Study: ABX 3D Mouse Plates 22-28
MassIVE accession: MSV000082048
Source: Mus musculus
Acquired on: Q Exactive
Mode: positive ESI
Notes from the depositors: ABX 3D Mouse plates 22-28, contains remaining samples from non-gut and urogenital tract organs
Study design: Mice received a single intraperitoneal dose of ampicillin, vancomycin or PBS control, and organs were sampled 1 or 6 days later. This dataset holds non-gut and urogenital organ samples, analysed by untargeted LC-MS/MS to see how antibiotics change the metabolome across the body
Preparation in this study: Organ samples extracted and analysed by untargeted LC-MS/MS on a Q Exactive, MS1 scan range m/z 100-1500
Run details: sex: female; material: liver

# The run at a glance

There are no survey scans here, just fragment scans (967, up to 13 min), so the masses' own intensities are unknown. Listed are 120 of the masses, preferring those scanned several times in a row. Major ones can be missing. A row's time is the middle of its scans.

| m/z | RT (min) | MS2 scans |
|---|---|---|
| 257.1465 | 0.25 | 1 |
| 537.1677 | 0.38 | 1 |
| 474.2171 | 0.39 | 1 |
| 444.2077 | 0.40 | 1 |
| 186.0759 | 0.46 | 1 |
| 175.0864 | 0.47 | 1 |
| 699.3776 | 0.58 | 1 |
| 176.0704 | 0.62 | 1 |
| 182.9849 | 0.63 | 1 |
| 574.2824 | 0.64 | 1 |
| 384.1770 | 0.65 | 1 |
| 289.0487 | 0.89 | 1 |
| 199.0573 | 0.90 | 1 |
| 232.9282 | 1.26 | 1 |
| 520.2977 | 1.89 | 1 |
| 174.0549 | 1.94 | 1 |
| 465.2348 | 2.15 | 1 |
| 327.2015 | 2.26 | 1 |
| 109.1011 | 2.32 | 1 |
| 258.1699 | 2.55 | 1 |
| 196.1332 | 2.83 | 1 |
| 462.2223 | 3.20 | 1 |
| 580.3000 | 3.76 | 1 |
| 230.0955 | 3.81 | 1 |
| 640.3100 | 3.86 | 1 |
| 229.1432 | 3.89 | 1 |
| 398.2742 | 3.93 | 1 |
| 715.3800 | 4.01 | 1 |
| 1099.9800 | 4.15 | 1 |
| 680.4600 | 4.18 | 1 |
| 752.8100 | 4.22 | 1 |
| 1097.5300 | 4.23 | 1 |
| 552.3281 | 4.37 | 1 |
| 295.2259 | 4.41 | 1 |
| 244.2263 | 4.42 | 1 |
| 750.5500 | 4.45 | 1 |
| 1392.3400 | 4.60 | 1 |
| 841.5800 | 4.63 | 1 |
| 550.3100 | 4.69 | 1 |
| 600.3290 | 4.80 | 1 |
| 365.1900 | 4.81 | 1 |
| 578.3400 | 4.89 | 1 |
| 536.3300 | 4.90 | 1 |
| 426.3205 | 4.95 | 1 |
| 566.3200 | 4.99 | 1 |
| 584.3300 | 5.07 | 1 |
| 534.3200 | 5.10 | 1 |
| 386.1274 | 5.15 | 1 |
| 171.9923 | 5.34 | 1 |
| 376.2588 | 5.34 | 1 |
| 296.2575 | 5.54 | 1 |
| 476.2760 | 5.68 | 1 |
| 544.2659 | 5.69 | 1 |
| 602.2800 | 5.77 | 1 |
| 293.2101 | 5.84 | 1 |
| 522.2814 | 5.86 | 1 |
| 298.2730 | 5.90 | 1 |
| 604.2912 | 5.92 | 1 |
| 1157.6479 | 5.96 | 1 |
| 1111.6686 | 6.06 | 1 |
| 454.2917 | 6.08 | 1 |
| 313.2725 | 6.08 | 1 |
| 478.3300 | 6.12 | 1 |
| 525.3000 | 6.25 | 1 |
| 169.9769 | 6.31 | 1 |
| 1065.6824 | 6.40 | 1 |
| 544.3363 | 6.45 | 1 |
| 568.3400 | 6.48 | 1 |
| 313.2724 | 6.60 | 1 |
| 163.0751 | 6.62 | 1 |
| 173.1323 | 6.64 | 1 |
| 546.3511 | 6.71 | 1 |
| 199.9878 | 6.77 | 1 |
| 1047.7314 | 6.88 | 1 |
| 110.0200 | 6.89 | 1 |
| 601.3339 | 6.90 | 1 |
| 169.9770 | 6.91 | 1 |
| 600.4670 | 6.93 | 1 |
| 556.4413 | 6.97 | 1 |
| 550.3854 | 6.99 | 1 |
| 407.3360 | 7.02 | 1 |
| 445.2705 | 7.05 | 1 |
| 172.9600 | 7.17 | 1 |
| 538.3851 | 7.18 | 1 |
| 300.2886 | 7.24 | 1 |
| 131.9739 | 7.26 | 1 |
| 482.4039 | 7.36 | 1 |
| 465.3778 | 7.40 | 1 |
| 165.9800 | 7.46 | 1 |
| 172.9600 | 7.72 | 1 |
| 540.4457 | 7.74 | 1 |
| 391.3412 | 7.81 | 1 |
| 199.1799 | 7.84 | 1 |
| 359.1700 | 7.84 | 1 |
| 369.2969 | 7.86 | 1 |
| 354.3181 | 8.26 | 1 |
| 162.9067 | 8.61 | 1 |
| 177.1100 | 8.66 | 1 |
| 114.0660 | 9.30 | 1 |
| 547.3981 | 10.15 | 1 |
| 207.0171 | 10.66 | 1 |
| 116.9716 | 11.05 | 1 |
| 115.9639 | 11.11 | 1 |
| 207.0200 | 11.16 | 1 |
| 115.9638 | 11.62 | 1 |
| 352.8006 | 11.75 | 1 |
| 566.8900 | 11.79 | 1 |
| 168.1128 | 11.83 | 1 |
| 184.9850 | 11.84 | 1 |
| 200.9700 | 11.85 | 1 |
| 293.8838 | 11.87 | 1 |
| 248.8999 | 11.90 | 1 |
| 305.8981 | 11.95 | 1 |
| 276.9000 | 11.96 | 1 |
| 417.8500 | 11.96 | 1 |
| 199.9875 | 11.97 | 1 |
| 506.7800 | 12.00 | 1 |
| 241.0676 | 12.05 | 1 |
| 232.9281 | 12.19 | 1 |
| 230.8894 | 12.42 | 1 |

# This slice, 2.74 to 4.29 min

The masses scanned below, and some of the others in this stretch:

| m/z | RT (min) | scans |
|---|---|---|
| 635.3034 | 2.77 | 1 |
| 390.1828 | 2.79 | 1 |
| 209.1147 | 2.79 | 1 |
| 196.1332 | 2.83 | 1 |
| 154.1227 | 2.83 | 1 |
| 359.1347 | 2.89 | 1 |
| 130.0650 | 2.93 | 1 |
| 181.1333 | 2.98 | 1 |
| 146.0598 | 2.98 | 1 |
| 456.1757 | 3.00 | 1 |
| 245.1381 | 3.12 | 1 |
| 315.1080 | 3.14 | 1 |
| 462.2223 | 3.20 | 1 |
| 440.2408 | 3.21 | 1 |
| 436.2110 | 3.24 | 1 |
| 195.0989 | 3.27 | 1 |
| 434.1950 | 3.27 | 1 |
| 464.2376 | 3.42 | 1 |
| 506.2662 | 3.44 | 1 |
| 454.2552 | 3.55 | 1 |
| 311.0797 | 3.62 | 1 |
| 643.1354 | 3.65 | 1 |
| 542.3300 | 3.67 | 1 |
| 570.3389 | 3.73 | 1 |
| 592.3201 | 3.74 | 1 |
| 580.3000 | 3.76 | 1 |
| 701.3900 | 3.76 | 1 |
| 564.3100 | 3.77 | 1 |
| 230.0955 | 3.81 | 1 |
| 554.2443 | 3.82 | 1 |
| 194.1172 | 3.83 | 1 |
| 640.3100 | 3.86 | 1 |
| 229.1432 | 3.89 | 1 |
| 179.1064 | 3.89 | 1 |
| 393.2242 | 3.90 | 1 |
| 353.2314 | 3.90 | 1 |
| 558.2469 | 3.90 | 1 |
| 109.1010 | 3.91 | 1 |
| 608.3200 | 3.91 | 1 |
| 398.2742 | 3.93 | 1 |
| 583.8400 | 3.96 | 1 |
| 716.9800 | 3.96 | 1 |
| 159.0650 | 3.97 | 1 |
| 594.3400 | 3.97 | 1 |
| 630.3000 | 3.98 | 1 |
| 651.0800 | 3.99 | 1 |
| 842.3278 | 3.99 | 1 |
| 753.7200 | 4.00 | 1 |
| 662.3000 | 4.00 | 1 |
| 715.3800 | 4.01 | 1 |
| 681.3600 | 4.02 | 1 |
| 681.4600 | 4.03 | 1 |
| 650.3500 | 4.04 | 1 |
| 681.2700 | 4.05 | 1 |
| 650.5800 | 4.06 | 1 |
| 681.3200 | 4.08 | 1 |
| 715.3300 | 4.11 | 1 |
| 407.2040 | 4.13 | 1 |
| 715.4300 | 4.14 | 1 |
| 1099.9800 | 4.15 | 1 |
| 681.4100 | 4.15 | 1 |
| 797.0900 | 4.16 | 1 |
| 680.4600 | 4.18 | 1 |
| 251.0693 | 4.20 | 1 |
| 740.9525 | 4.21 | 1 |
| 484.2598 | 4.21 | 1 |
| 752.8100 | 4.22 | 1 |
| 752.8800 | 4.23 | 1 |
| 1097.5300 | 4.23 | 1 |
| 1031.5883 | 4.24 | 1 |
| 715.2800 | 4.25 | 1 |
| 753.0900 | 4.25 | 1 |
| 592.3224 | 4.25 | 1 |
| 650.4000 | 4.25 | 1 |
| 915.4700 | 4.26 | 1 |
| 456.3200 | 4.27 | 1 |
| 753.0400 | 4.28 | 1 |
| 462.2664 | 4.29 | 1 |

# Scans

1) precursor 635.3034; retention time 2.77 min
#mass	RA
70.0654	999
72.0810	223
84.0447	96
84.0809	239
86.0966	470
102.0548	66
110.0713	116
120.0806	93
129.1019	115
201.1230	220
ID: By mass alone: 129.1019 C6H13N2O+, 120.0806 C8H10N+, 110.0713 C5H8N3+, 102.0548 C4H8NO2+, 86.0966 C5H12N+, 84.0809 C5H10N+, 84.0447 C4H6NO+, 72.0810 C4H10N+, 70.0654 C4H8N+. Commonly read as 86.0966 (leucine or isoleucine immonium), 84.0809 (lysine or pipecolate immonium), 70.0654 (proline immonium), though other structures fit.

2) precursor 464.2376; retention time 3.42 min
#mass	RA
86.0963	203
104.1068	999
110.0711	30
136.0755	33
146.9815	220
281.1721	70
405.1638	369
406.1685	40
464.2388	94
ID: A weak lead: LPC 11:0;O, C19H40NO8P, [M+Na]+.
Peak formulas, by exact mass: 86.0963 C5H12N+; 104.1068 C5H14NO+; 146.9815 C2H5NaO4P+; 281.1721 C14H26NaO4+; 405.1638 C16H31NaO8P+ loss of C3H9N; 464.2388 precursor

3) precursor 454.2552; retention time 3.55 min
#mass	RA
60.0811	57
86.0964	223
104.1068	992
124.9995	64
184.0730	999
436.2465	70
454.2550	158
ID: Likely formula C20H40NO8P ([M+H]+, ion C20H41NO8P+). Class: Glycerophospholipids.
Peak formulas, by exact mass: 60.0811 C3H10N+; 86.0964 C5H12N+; 104.1068 C5H14NO+; 124.9995 C2H6O4P+; 184.0730 C5H15NO4P+; 436.2465 C20H39NO7P+ loss of H2O; 454.2550 precursor

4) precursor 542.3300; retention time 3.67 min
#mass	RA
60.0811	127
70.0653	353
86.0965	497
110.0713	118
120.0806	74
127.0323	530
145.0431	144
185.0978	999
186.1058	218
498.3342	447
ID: By mass alone: 120.0806 C8H10N+, 110.0713 C5H8N3+, 86.0965 C5H12N+, 70.0653 C4H8N+, 60.0811 C3H10N+. Commonly read as 86.0965 (leucine or isoleucine immonium), 70.0653 (proline immonium), though other structures fit.

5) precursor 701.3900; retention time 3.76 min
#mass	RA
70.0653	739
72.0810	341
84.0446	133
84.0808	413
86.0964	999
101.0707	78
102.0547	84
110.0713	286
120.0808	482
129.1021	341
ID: By mass alone: 129.1021 C6H13N2O+, 120.0808 C8H10N+, 110.0713 C5H8N3+, 102.0547 C4H8NO2+, 101.0707 C4H9N2O+, 86.0964 C5H12N+, 84.0808 C5H10N+, 84.0446 C4H6NO+, 72.0810 C4H10N+, 70.0653 C4H8N+. Commonly read as 120.0808 (phenylalanine immonium), 110.0713 (histidine immonium), 86.0964 (leucine or isoleucine immonium), though other structures fit.

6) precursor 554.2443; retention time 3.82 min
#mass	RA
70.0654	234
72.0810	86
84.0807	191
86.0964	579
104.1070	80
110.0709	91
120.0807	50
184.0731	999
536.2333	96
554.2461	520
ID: By mass alone: 120.0807 C8H10N+, 110.0709 C5H8N3+, 104.1070 C5H14NO+, 86.0964 C5H12N+, 84.0807 C5H10N+, 72.0810 C4H10N+, 70.0654 C4H8N+. Commonly read as 84.0807 (lysine or pipecolate immonium), 70.0654 (proline immonium), though other structures fit.

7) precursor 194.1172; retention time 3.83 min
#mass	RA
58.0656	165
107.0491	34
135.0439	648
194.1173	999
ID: Tentatively (4-carboxyphenyl)methyl-trimethylazanium, C[N+](C)(C)Cc1ccc(C(=O)O)cc1 (C11H16NO2, [M]+).
Possible structures for C11H16NO2 [M]+ (probability): 58% (4-carboxyphenyl)methyl-trimethylazanium, C[N+](C)(C)Cc1ccc(C(=O)O)cc1; 6% (3-carboxyphenyl)methyl-trimethylazanium, C[N+](C)(C)Cc1cccc(C(=O)O)c1; 36% none of these
Peak formulas, by exact mass: 58.0656 C3H8N+; 107.0491 C7H7O+ loss of C4H9NO; 135.0439 C8H7O2+ loss of C3H9N; 194.1173 precursor

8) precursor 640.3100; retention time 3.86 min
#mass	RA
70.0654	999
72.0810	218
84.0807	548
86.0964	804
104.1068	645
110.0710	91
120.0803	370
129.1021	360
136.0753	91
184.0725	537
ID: By mass alone: 136.0753 C8H10NO+, 129.1021 C6H13N2O+, 120.0803 C8H10N+, 110.0710 C5H8N3+, 104.1068 C5H14NO+, 86.0964 C5H12N+, 84.0807 C5H10N+, 72.0810 C4H10N+, 70.0654 C4H8N+. Commonly read as 120.0803 (phenylalanine immonium), 104.1068 (choline), 84.0807 (lysine or pipecolate immonium), though other structures fit.

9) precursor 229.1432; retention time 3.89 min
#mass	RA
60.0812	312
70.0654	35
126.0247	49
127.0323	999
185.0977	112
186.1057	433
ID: The ion is C12H21O4+. This scan alone may not settle the call. Much of the strong signal is not assigned to this ion.

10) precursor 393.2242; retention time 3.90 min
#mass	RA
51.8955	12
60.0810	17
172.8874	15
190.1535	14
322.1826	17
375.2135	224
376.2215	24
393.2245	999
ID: Tentatively 6-keto-PGF1a, CCCCCC(O)C=CC1C(O)CC(O)C1CC(=O)CCCCC(=O)O or a related isomer (C20H34O6, [M+Na]+).
Possible structures for C20H34O6 [M+Na]+ (probability): 48% 6-keto-PGF1a, CCCCCC(O)C=CC1C(O)CC(O)C1CC(=O)CCCCC(=O)O; 9% CCCCCC(O)C=CC1OC(C(O)CC=CCCCC(=O)O)CC1O; 7% CC1(O)CC23CC1CCC2C(C)(O)C1CC(O)C(C)(C)C1(O)C(O)C3O; 36% none of these
Peak formulas, by exact mass: 375.2135 C20H32NaO5+ loss of H2O; 376.2215 C20H33NaO5+•; 393.2245 precursor

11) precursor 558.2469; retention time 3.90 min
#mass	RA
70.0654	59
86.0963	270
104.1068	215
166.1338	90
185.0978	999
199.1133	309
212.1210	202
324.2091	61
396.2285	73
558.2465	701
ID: By mass alone: 166.1338 C9H16N3+, 104.1068 C5H14NO+, 86.0963 C5H12N+, 70.0654 C4H8N+. Commonly read as 104.1068 (choline), 86.0963 (leucine or isoleucine immonium), though other structures fit.

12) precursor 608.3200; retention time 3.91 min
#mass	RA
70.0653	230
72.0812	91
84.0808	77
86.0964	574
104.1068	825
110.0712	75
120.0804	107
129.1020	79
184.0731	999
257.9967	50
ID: By mass alone: 129.1020 C6H13N2O+, 120.0804 C8H10N+, 110.0712 C5H8N3+, 104.1068 C5H14NO+, 86.0964 C5H12N+, 84.0808 C5H10N+, 72.0812 C4H10N+, 70.0653 C4H8N+. Commonly read as 104.1068 (choline), 70.0653 (proline immonium), though other structures fit.

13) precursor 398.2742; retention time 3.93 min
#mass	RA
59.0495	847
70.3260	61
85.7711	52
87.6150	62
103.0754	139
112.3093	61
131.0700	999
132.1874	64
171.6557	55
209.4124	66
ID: Likely formula C18H36O8 ([M+NH4]+, ion C18H40NO8+).
Possible structures for C18H36O8 [M+NH4]+ (probability): 20% CC(O)COC(C)COC(C)COC(C)COC(C)COC(C)C(=O)O (in silico); 3% CC(O)COC(C)COC(C)COC(C)C(=O)OC(C)COC(C)CO; 77% none of these
Peak formulas, by exact mass: 59.0495 C3H7O+; 103.0754 C5H11O2+; 131.0700 C6H11O3+

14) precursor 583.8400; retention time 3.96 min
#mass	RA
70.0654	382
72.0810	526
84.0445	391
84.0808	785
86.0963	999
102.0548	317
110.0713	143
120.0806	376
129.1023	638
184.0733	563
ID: By mass alone: 129.1023 C6H13N2O+, 120.0806 C8H10N+, 110.0713 C5H8N3+, 102.0548 C4H8NO2+, 86.0963 C5H12N+, 84.0808 C5H10N+, 84.0445 C4H6NO+, 72.0810 C4H10N+, 70.0654 C4H8N+. Commonly read as 120.0806 (phenylalanine immonium), 84.0808 (lysine or pipecolate immonium), 84.0445 (glutamate or glutamine fragment), though other structures fit.

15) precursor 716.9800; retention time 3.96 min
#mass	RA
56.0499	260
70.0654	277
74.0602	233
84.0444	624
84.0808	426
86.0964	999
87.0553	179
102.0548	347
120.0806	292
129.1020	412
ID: By mass alone: 129.1020 C6H13N2O+, 120.0806 C8H10N+, 102.0548 C4H8NO2+, 87.0553 C3H7N2O+, 86.0964 C5H12N+, 84.0808 C5H10N+, 84.0444 C4H6NO+, 74.0602 C3H8NO+, 70.0654 C4H8N+, 56.0499 C3H6N+. Commonly read as 120.0806 (phenylalanine immonium), 86.0964 (leucine or isoleucine immonium), 84.0808 (lysine or pipecolate immonium), though other structures fit.

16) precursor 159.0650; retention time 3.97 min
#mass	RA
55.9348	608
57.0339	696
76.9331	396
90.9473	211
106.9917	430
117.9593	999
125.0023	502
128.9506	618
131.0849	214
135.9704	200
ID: Best ion formula, uncertain: C7H11O4+. This scan alone may not settle the call. Much of the strong signal is not assigned to this ion.

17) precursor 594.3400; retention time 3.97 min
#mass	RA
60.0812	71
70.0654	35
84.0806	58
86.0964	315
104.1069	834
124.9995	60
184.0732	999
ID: Best ion formula, uncertain: C28H53NO10P+. This scan alone may not settle the call.
Peak formulas, by exact mass: 60.0812 C3H10N+; 84.0806 C5H10N+; 86.0964 C5H12N+; 104.1069 C5H14NO+; 124.9995 C2H6O4P+; 184.0732 C5H15NO4P+

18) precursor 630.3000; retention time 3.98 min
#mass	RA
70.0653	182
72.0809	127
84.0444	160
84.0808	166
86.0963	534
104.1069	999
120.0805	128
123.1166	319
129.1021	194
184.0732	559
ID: By mass alone: 129.1021 C6H13N2O+, 123.1166 C9H15+, 120.0805 C8H10N+, 104.1069 C5H14NO+, 86.0963 C5H12N+, 84.0808 C5H10N+, 84.0444 C4H6NO+, 72.0809 C4H10N+, 70.0653 C4H8N+. Commonly read as 104.1069 (choline), 84.0808 (lysine or pipecolate immonium), 84.0444 (glutamate or glutamine fragment), though other structures fit. Candidate ion formulas, none certain: C32H44N3O10+, score 0.08.

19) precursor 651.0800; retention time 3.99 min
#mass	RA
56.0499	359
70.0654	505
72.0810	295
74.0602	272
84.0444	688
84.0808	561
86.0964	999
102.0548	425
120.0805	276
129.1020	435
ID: By mass alone: 129.1020 C6H13N2O+, 120.0805 C8H10N+, 102.0548 C4H8NO2+, 86.0964 C5H12N+, 84.0808 C5H10N+, 84.0444 C4H6NO+, 74.0602 C3H8NO+, 72.0810 C4H10N+, 70.0654 C4H8N+, 56.0499 C3H6N+. Commonly read as 120.0805 (phenylalanine immonium), 86.0964 (leucine or isoleucine immonium), 84.0808 (lysine or pipecolate immonium), though other structures fit.

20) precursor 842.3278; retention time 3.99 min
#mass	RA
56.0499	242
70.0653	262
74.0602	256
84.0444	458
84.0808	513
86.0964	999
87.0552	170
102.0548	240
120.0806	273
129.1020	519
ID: By mass alone: 129.1020 C6H13N2O+, 120.0806 C8H10N+, 102.0548 C4H8NO2+, 87.0552 C3H7N2O+, 86.0964 C5H12N+, 84.0808 C5H10N+, 84.0444 C4H6NO+, 74.0602 C3H8NO+, 70.0653 C4H8N+, 56.0499 C3H6N+. Commonly read as 120.0806 (phenylalanine immonium), 86.0964 (leucine or isoleucine immonium), 84.0808 (lysine or pipecolate immonium), though other structures fit.

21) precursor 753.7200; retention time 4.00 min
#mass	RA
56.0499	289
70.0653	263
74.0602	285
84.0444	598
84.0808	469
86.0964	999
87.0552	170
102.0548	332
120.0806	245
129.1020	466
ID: By mass alone: 129.1020 C6H13N2O+, 120.0806 C8H10N+, 102.0548 C4H8NO2+, 87.0552 C3H7N2O+, 86.0964 C5H12N+, 84.0808 C5H10N+, 84.0444 C4H6NO+, 74.0602 C3H8NO+, 70.0653 C4H8N+, 56.0499 C3H6N+. Commonly read as 120.0806 (phenylalanine immonium), 86.0964 (leucine or isoleucine immonium), 84.0808 (lysine or pipecolate immonium), though other structures fit. Candidate ion formulas, none certain: C50H93N2O2+, score 0.41.

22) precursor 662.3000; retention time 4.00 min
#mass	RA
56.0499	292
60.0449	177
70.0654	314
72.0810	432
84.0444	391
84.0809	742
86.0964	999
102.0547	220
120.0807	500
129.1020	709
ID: By mass alone: 129.1020 C6H13N2O+, 120.0807 C8H10N+, 102.0547 C4H8NO2+, 86.0964 C5H12N+, 84.0809 C5H10N+, 84.0444 C4H6NO+, 72.0810 C4H10N+, 70.0654 C4H8N+, 60.0449 C2H6NO+, 56.0499 C3H6N+. Commonly read as 120.0807 (phenylalanine immonium), 86.0964 (leucine or isoleucine immonium), 84.0809 (lysine or pipecolate immonium), though other structures fit.

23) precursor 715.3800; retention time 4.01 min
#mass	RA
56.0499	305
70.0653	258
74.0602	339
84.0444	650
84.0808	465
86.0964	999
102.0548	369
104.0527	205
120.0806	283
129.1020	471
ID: By mass alone: 129.1020 C6H13N2O+, 120.0806 C8H10N+, 102.0548 C4H8NO2+, 86.0964 C5H12N+, 84.0808 C5H10N+, 84.0444 C4H6NO+, 74.0602 C3H8NO+, 70.0653 C4H8N+, 56.0499 C3H6N+. Commonly read as 120.0806 (phenylalanine immonium), 86.0964 (leucine or isoleucine immonium), 84.0808 (lysine or pipecolate immonium), though other structures fit.

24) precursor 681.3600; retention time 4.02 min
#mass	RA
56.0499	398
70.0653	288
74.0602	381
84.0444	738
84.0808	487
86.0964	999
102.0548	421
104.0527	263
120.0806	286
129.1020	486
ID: By mass alone: 129.1020 C6H13N2O+, 120.0806 C8H10N+, 102.0548 C4H8NO2+, 86.0964 C5H12N+, 84.0808 C5H10N+, 84.0444 C4H6NO+, 74.0602 C3H8NO+, 70.0653 C4H8N+, 56.0499 C3H6N+. Commonly read as 120.0806 (phenylalanine immonium), 86.0964 (leucine or isoleucine immonium), 84.0808 (lysine or pipecolate immonium), though other structures fit.

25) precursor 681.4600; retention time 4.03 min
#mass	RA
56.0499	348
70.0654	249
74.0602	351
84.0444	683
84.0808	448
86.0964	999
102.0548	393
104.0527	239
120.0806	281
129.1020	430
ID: By mass alone: 129.1020 C6H13N2O+, 120.0806 C8H10N+, 102.0548 C4H8NO2+, 86.0964 C5H12N+, 84.0808 C5H10N+, 84.0444 C4H6NO+, 74.0602 C3H8NO+, 70.0654 C4H8N+, 56.0499 C3H6N+. Commonly read as 120.0806 (phenylalanine immonium), 86.0964 (leucine or isoleucine immonium), 84.0808 (lysine or pipecolate immonium), though other structures fit.

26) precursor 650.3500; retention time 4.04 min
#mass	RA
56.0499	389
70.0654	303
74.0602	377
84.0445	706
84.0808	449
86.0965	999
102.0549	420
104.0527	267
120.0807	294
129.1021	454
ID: By mass alone: 129.1021 C6H13N2O+, 120.0807 C8H10N+, 102.0549 C4H8NO2+, 86.0965 C5H12N+, 84.0808 C5H10N+, 84.0445 C4H6NO+, 74.0602 C3H8NO+, 70.0654 C4H8N+, 56.0499 C3H6N+. Commonly read as 120.0807 (phenylalanine immonium), 86.0965 (leucine or isoleucine immonium), 84.0808 (lysine or pipecolate immonium), though other structures fit.

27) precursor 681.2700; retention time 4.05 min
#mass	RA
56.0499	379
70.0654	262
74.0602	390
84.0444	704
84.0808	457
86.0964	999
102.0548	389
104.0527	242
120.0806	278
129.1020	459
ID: By mass alone: 129.1020 C6H13N2O+, 120.0806 C8H10N+, 102.0548 C4H8NO2+, 86.0964 C5H12N+, 84.0808 C5H10N+, 84.0444 C4H6NO+, 74.0602 C3H8NO+, 70.0654 C4H8N+, 56.0499 C3H6N+. Commonly read as 120.0806 (phenylalanine immonium), 86.0964 (leucine or isoleucine immonium), 84.0808 (lysine or pipecolate immonium), though other structures fit.

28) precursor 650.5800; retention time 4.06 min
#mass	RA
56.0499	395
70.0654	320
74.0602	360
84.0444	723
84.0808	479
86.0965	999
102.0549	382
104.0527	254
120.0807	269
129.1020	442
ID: By mass alone: 129.1020 C6H13N2O+, 120.0807 C8H10N+, 102.0549 C4H8NO2+, 86.0965 C5H12N+, 84.0808 C5H10N+, 84.0444 C4H6NO+, 74.0602 C3H8NO+, 70.0654 C4H8N+, 56.0499 C3H6N+. Commonly read as 120.0807 (phenylalanine immonium), 86.0965 (leucine or isoleucine immonium), 84.0808 (lysine or pipecolate immonium), though other structures fit.

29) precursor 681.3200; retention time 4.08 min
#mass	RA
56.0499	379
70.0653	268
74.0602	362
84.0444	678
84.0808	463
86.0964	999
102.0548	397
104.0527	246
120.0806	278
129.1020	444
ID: By mass alone: 129.1020 C6H13N2O+, 120.0806 C8H10N+, 102.0548 C4H8NO2+, 86.0964 C5H12N+, 84.0808 C5H10N+, 84.0444 C4H6NO+, 74.0602 C3H8NO+, 70.0653 C4H8N+, 56.0499 C3H6N+. Commonly read as 120.0806 (phenylalanine immonium), 86.0964 (leucine or isoleucine immonium), 84.0808 (lysine or pipecolate immonium), though other structures fit.

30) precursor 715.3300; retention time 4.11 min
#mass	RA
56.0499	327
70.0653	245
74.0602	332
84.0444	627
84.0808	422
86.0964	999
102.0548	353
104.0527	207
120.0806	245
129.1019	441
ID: By mass alone: 129.1019 C6H13N2O+, 120.0806 C8H10N+, 102.0548 C4H8NO2+, 86.0964 C5H12N+, 84.0808 C5H10N+, 84.0444 C4H6NO+, 74.0602 C3H8NO+, 70.0653 C4H8N+, 56.0499 C3H6N+. Commonly read as 120.0806 (phenylalanine immonium), 86.0964 (leucine or isoleucine immonium), 84.0808 (lysine or pipecolate immonium), though other structures fit.

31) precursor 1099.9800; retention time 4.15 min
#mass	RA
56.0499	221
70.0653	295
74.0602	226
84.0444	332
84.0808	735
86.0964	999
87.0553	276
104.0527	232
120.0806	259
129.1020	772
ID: By mass alone: 129.1020 C6H13N2O+, 120.0806 C8H10N+, 87.0553 C3H7N2O+, 86.0964 C5H12N+, 84.0808 C5H10N+, 84.0444 C4H6NO+, 74.0602 C3H8NO+, 70.0653 C4H8N+, 56.0499 C3H6N+. Commonly read as 120.0806 (phenylalanine immonium), 86.0964 (leucine or isoleucine immonium), 84.0808 (lysine or pipecolate immonium), though other structures fit.

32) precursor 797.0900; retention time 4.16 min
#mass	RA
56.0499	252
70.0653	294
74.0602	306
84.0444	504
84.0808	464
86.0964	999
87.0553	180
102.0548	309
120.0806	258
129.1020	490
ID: By mass alone: 129.1020 C6H13N2O+, 120.0806 C8H10N+, 102.0548 C4H8NO2+, 87.0553 C3H7N2O+, 86.0964 C5H12N+, 84.0808 C5H10N+, 84.0444 C4H6NO+, 74.0602 C3H8NO+, 70.0653 C4H8N+, 56.0499 C3H6N+. Commonly read as 120.0806 (phenylalanine immonium), 86.0964 (leucine or isoleucine immonium), 84.0808 (lysine or pipecolate immonium), though other structures fit.

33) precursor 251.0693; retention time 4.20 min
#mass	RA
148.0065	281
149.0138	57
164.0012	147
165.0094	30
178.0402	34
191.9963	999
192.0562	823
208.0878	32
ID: Likely calcium adduct ion: CaC10H15N2O3+.

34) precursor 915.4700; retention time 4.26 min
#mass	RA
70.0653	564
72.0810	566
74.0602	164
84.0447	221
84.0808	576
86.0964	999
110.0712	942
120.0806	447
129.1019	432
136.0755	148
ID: By mass alone: 136.0755 C8H10NO+, 129.1019 C6H13N2O+, 120.0806 C8H10N+, 110.0712 C5H8N3+, 86.0964 C5H12N+, 84.0808 C5H10N+, 84.0447 C4H6NO+, 74.0602 C3H8NO+, 72.0810 C4H10N+, 70.0653 C4H8N+. Commonly read as 120.0806 (phenylalanine immonium), 110.0712 (histidine immonium), 86.0964 (leucine or isoleucine immonium), though other structures fit.

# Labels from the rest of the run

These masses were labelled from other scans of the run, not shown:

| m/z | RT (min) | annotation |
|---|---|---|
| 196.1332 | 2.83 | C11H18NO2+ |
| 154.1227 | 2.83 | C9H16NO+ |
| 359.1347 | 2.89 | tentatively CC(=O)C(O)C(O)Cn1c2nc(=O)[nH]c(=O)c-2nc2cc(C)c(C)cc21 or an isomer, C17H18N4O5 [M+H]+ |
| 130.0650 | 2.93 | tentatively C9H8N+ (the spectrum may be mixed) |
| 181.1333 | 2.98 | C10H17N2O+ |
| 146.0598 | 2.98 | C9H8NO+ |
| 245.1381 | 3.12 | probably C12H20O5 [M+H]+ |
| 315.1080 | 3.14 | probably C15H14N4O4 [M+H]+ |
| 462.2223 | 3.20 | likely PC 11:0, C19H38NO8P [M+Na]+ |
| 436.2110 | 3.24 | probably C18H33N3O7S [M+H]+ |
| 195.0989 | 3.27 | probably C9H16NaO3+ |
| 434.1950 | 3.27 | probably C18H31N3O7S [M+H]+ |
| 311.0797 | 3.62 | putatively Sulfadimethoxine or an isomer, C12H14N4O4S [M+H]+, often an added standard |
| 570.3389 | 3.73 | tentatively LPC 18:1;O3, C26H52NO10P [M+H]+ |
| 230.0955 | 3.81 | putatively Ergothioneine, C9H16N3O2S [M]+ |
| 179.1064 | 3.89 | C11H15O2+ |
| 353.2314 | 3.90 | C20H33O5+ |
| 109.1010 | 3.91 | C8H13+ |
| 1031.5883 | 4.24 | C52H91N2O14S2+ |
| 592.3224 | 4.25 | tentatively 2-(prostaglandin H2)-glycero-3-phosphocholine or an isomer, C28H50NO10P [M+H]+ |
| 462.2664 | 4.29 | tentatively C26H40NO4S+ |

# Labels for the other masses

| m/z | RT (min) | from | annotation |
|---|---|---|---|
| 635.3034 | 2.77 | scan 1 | unknown |
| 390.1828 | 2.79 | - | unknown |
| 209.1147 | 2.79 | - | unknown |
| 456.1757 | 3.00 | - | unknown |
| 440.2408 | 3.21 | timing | probably [M+H]+ of the molecule that gives 462.2223 (likely PC 11:0) |
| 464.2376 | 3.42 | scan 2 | tentatively LPC 11:0;O, C19H40NO8P [M+Na]+ |
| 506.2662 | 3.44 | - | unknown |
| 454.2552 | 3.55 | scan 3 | probably C20H40NO8P [M+H]+ |
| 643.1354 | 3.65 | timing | probably [2M+Na]+ of the molecule that gives 311.0797 (putatively Sulfadimethoxine or an isomer), often an added standard |
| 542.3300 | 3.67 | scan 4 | unknown |
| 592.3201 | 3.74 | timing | probably [M+Na]+ of the molecule that gives 570.3389 (tentatively LPC 18:1;O3) |
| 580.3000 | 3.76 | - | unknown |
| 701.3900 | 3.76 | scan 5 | unknown |
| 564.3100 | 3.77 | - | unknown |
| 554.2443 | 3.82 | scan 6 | unknown |
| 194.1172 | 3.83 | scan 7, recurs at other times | tentatively (4-carboxyphenyl)methyl-trimethylazanium, C11H16NO2 [M]+, usually a lab contaminant (perhaps background, or a peak's tail) |
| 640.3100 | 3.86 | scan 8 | unknown |
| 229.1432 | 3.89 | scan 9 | probably C12H21O4+ (the spectrum may be mixed) |
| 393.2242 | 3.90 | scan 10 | tentatively 6-keto-PGF1a or an isomer, C20H34O6 [M+Na]+ |
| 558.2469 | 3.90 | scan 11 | unknown |
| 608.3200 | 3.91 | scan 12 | unknown |
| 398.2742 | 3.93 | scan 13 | probably C18H36O8 [M+NH4]+ |
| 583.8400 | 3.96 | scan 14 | unknown |
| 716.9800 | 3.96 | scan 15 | unknown |
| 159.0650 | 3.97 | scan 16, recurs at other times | tentatively C7H11O4+ (the spectrum may be mixed) (perhaps background, or a peak's tail) |
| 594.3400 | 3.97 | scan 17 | tentatively C28H53NO10P+ |
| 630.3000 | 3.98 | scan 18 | unknown |
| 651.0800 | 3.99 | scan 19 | unknown |
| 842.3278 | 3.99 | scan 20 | unknown |
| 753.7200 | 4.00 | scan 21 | unknown |
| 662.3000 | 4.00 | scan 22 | unknown |
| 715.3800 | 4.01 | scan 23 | unknown |
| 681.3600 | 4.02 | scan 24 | unknown |
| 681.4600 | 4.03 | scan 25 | unknown |
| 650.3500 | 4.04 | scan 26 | unknown |
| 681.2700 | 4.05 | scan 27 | unknown |
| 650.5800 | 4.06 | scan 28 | unknown |
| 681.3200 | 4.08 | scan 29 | unknown |
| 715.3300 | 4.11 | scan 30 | unknown |
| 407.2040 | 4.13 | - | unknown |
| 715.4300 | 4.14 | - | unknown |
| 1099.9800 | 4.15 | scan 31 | unknown |
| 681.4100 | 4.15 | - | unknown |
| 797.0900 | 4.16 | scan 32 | unknown |
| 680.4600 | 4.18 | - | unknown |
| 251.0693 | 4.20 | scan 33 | probably a calcium adduct ion |
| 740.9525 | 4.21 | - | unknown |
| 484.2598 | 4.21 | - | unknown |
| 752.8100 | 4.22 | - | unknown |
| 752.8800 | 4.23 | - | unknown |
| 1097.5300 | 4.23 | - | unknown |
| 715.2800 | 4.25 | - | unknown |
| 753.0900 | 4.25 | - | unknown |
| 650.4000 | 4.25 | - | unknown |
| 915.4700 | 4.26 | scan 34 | unknown |
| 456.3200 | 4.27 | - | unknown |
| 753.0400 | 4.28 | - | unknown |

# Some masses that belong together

- At 3.20 min, 2 masses probably come from one molecule, likely PC 11:0 (C19H38NO8P): 462.2223 [M+Na]+ and 440.2408 [M+H]+.
- At 3.62 min, 2 masses probably come from one molecule, putatively Sulfadimethoxine or an isomer (C12H14N4O4S), often an added standard: 311.0797 [M+H]+ and 643.1354 [2M+Na]+.
- At 3.73 min, 2 masses probably come from one molecule, tentatively LPC 18:1;O3 (C26H52NO10P): 570.3389 [M+H]+ and 592.3201 [M+Na]+.